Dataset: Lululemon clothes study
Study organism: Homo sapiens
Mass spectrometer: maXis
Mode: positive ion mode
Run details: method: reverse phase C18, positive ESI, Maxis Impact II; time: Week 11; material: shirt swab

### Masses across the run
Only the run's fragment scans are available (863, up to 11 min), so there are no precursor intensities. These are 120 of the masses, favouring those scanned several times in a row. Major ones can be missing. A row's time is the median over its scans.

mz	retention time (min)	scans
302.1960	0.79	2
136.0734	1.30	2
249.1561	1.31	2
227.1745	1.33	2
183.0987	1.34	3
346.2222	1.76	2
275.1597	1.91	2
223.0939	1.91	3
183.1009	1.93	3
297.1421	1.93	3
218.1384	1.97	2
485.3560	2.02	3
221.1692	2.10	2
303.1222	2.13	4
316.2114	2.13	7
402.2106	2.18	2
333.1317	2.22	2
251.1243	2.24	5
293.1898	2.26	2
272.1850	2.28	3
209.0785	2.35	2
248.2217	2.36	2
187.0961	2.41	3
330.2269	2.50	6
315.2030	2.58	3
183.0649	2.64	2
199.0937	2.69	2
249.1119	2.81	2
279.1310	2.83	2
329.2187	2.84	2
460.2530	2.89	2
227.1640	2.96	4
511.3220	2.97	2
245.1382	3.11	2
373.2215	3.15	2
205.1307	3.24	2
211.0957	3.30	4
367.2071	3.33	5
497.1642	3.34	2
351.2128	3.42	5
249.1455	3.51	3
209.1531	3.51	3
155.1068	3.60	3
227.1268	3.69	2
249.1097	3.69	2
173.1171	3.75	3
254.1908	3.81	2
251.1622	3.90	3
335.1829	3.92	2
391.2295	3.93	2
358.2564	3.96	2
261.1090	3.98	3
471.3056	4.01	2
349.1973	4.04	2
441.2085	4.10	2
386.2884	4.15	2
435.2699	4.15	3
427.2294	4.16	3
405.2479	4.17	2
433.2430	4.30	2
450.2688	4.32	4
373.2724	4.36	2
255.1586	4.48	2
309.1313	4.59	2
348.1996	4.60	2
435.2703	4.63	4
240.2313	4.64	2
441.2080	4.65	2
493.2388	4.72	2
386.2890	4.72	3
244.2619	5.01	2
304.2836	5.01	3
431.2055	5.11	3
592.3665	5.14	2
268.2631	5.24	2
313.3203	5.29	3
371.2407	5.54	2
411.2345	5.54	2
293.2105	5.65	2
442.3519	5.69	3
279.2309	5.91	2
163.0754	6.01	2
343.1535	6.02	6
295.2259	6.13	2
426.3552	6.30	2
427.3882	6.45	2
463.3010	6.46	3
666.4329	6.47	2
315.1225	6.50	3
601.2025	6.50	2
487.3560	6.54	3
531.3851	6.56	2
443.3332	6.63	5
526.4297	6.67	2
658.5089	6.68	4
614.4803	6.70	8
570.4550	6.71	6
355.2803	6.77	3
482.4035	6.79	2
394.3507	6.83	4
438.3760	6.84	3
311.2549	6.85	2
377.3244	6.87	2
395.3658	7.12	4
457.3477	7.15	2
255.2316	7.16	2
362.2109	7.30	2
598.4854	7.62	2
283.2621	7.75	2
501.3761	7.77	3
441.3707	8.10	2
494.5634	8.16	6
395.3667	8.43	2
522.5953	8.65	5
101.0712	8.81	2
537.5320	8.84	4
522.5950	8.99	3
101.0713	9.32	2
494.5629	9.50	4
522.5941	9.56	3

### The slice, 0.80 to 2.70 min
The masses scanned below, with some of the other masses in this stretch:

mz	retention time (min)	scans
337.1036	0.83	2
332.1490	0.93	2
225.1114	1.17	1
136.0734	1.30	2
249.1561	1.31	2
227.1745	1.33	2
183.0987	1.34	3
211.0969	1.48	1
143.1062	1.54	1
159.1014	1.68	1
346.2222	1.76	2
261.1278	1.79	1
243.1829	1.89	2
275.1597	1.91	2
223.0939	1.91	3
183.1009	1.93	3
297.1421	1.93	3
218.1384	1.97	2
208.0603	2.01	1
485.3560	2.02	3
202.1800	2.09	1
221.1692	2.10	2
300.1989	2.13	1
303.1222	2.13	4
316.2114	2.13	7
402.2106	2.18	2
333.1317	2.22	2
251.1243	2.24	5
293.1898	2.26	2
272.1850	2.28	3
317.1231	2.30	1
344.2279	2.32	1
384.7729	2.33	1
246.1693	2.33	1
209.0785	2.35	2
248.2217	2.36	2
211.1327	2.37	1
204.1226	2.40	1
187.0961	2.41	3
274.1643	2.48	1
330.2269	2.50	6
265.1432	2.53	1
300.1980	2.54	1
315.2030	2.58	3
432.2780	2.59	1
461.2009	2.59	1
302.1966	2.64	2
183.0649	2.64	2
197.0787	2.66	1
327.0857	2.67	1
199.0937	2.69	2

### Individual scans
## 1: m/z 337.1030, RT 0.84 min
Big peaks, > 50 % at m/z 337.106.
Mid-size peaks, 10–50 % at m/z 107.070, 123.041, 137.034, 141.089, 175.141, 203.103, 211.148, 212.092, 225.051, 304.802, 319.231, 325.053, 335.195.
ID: The ion is C18H18NaO5+. This ion alone may not settle the call.

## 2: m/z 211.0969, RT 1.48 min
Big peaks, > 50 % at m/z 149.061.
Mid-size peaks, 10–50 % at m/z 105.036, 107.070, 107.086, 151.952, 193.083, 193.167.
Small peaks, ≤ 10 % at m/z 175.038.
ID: Tentative composition C11H15O4+. Estimated probability 0.79.
Possible structures for C11H14O4 [M+H]+ (probability):
2-(2-Hydroxyethoxy)ethyl benzoate, O=C(OCCOCCO)c1ccccc1: 0.27
2-(methoxymethoxy)ethyl benzoate, COCOCCOC(=O)c1ccccc1: 0.04
4,7,10-trioxadispiro[4.0.46.45]tetradec-1-en-3-one, O=C1C=CC2(CCCCC23OCCO3)O1: 0.03
not listed: 0.66
Peak assignments:
107.070 C4H11O3+
107.086 C8H11+
149.061 C9H9O2+ (C2H6O2 lost)

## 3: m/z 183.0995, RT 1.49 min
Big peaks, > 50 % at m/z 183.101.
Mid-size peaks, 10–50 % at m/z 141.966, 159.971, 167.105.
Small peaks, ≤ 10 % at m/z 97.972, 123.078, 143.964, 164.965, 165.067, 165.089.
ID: Tentative composition C8H16NaO3+. A better scan would help confirm this.

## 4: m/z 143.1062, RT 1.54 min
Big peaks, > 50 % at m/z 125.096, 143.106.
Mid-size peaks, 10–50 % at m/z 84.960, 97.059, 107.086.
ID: Tentatively gamma-Octanolactone, CCCCC1CCC(=O)O1 or a related isomer (C8H14O2, [M+H]+). Estimated probability 0.53.
Possible structures for C8H14O2 [M+H]+ (probability):
gamma-Octanolactone, CCCCC1CCC(=O)O1: 0.43
2,5-dimethylcyclohexene-1,3-diol, CC1=C(O)CC(C)CC1O: 0.07
CC(=O)C1C(C)C1C(C)O: 0.06
not listed: 0.44
Peak assignments:
107.086 C8H11+ (2 H2O lost)
125.096 C8H13O+ (H2O lost)
143.106 precursor

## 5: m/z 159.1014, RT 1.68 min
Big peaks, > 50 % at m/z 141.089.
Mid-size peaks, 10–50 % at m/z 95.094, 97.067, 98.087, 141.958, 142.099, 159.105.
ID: C8H15O3+; most likely C8H14O3 as [M+H]+. No structure assigned. Estimated probability 0.80.
Peak assignments:
97.067 C6H9O+ (C2H6O2 lost)
141.089 C8H13O2+ (H2O lost)

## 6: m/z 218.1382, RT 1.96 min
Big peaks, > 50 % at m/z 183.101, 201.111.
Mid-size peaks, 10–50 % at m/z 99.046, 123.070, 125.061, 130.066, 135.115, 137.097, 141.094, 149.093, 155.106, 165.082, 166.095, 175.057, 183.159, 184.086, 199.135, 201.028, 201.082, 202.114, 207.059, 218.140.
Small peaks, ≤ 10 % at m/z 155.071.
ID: The ion is C10H20NO4+. Estimated probability 0.97.
Peak assignments:
99.046 C5H7O2+
125.061 C7H9O2+
130.066 C9H8N+
137.097 C9H13O+
155.071 C8H11O3+
155.106 C9H15O2+ (CH5NO2 lost)
183.101 C10H15O3+ (H2O + NH3 lost)
201.111 C10H17O4+ (NH3 lost)
218.140 precursor

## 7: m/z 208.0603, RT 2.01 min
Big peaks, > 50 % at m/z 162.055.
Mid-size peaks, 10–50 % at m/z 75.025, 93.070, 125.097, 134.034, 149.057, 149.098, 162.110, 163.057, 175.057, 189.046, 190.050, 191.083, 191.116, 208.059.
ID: The ion is C10H10NO4+.

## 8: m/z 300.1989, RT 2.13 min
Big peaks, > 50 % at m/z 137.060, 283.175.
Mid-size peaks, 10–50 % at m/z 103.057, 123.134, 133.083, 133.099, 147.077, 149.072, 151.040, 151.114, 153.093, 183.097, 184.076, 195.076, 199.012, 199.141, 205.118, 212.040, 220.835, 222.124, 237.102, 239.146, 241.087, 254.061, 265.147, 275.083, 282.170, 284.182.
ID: Tentative composition C12H30NO7+. A better scan would help confirm this. Some main peaks are unassigned, so the spectrum may be mixed.

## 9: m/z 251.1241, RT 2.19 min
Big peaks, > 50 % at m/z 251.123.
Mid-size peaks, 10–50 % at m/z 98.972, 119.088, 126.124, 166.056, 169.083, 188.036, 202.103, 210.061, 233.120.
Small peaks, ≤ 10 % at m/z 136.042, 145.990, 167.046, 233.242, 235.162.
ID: Tentative composition C12H20NaO4+. A better scan would help confirm this.

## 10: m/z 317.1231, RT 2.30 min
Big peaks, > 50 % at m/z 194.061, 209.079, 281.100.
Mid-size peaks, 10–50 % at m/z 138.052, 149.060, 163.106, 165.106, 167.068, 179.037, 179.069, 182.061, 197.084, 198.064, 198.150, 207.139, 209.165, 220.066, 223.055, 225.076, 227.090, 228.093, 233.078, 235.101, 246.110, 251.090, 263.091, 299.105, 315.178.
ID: Tentative composition C14H21O8+. Possibly formed in the source.

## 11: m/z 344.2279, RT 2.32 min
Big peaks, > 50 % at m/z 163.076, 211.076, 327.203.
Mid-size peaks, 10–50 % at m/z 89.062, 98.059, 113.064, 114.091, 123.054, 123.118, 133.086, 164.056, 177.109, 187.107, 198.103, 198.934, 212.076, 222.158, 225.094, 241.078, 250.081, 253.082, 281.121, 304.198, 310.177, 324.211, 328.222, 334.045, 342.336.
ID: The ion is C14H34NO8+. A better scan would help confirm this. Some main peaks are unassigned, so the spectrum may be mixed.

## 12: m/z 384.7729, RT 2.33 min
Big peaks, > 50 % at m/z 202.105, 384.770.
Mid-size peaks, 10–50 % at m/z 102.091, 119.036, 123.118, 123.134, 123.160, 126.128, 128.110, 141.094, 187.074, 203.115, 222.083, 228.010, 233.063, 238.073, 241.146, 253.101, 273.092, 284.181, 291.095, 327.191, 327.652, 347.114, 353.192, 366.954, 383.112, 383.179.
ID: Small ions: 126.128 C8H16N+, 123.118 C9H15+.

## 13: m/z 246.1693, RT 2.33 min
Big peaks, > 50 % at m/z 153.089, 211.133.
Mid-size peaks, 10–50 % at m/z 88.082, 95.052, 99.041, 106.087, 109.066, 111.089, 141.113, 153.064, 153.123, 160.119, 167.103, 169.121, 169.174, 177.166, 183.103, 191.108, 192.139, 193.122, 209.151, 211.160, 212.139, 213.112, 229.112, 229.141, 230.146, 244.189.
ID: The ion is C12H24NO4+. Estimated probability 0.95.
Peak assignments:
106.087 C4H12NO2+
109.066 C7H9O+
153.089 C9H13O2+
169.121 C10H17O2+ (C2H7NO2 lost)
183.103 C10H15O3+
192.139 C12H18NO+ (3 H2O lost)
193.122 C12H17O2+ (2 H2O + NH3 lost)
211.133 C12H19O3+ (H2O + NH3 lost)
229.141 C12H21O4+ (NH3 lost)

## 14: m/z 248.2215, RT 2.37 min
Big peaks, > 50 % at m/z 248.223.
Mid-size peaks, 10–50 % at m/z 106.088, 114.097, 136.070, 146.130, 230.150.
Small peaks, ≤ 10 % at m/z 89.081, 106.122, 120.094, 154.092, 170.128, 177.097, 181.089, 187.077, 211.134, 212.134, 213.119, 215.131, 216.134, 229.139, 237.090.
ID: Small ions: 106.088 C4H12NO2+.

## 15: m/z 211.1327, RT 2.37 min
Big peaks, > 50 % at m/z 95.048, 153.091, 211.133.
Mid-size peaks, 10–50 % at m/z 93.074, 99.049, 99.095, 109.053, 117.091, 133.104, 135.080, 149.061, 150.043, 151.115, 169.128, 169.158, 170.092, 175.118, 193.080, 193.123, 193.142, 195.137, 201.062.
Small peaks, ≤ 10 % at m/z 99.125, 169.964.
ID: C12H19O3+; most likely C12H18O3 as [M+H]+. No structure assigned.

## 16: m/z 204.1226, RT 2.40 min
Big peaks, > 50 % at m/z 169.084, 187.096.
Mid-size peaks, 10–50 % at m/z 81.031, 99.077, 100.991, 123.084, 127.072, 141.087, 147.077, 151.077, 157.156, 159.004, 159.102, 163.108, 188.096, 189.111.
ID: The ion is C9H18NO4+. A better scan would help confirm this.

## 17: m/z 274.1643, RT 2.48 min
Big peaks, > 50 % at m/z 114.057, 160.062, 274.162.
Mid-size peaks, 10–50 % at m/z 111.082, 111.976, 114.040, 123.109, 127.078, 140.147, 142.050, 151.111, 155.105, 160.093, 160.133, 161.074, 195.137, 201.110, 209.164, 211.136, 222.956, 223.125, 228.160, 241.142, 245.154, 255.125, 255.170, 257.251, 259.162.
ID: Tentative composition C13H24NO5+. A better scan would help confirm this.

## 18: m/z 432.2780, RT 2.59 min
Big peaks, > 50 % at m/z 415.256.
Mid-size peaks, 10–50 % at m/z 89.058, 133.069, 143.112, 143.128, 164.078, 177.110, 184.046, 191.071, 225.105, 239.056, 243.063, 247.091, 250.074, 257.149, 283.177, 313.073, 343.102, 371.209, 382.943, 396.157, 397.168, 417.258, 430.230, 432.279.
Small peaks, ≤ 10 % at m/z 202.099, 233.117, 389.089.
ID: Tentative composition C18H42NO10+. A better scan would help confirm this.

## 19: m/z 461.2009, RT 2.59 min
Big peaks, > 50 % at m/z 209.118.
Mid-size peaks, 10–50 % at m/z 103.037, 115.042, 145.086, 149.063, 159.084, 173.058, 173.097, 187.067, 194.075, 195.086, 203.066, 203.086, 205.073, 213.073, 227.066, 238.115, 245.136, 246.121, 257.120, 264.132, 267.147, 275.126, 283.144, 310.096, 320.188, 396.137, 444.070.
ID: Tentative composition C21H33O11+. A better scan would help confirm this. Some main peaks are unassigned, so the spectrum may be mixed.

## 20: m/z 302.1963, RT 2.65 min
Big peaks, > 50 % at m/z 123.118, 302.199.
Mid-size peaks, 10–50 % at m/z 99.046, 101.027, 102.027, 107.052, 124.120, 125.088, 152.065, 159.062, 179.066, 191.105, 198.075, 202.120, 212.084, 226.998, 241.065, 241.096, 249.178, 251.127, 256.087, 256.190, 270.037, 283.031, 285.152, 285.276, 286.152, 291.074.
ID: Tentative composition C15H28NO5+. Some main peaks are unassigned, so the spectrum may be mixed.

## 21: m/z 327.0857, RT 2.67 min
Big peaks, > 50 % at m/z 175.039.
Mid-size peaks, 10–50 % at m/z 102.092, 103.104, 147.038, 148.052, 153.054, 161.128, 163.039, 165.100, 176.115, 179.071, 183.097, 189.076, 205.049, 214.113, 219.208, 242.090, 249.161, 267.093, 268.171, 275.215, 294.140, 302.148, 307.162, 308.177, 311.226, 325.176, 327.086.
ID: Tentative composition C18H15O6+. Some main peaks are unassigned, so the spectrum may be mixed.

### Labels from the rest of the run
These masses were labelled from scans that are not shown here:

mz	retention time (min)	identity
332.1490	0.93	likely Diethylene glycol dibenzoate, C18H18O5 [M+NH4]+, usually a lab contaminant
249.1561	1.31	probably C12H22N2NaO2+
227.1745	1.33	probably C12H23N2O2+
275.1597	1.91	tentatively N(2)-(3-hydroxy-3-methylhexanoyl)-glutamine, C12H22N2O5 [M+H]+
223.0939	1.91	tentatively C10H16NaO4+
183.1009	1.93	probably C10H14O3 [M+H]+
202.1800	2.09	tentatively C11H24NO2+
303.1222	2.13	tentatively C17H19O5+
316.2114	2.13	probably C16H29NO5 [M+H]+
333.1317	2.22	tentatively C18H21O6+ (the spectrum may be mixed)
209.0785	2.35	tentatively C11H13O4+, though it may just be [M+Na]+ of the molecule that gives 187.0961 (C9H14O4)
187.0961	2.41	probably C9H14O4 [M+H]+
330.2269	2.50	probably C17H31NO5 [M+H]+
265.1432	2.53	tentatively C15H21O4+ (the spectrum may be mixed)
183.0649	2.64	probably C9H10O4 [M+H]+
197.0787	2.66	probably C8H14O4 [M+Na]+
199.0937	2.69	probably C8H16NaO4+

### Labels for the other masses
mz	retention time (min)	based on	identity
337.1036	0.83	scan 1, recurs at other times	probably C18H18NaO5+ (perhaps background, or a peak's tail)
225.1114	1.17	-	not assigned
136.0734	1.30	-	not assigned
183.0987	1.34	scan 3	tentatively C8H16NaO3+
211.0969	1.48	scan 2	tentatively C11H15O4+
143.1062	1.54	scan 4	tentatively gamma-Octanolactone or an isomer, C8H14O2 [M+H]+
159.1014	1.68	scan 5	probably C8H14O3 [M+H]+
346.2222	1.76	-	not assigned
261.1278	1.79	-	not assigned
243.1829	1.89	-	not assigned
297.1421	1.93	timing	probably [M+Na]+ of the molecule that gives 275.1597 (tentatively N(2)-(3-hydroxy-3-methylhexanoyl)-glutamine)
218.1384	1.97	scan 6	C10H20NO4+
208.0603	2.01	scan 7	probably C10H10NO4+
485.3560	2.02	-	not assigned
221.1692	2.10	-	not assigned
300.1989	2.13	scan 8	tentatively C12H30NO7+ (the spectrum may be mixed)
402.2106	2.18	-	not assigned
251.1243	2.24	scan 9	tentatively C12H20NaO4+
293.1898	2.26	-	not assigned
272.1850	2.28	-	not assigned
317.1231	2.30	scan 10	tentatively C14H21O8+
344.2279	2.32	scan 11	probably C14H34NO8+ (the spectrum may be mixed)
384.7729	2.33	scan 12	not assigned
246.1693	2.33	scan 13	C12H24NO4+
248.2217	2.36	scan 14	not assigned
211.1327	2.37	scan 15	probably C12H18O3 [M+H]+
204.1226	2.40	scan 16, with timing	probably [M+NH4]+ of the molecule that gives 187.0961 (C9H14O4)
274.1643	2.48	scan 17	tentatively C13H24NO5+
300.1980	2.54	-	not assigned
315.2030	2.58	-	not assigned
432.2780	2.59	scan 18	tentatively C18H42NO10+
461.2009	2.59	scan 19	tentatively C21H33O11+ (the spectrum may be mixed)
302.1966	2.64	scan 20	tentatively C15H28NO5+ (the spectrum may be mixed)
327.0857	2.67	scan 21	tentatively C18H15O6+ (the spectrum may be mixed)

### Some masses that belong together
- At 1.91 min, 2 masses probably come from one molecule, tentatively N(2)-(3-hydroxy-3-methylhexanoyl)-glutamine (C12H22N2O5): 275.1597 [M+H]+ and 297.1421 [M+Na]+.
- At 2.41 min, 2 masses probably come from one molecule, C9H14O4: 187.0961 [M+H]+ and 204.1226 [M+NH4]+.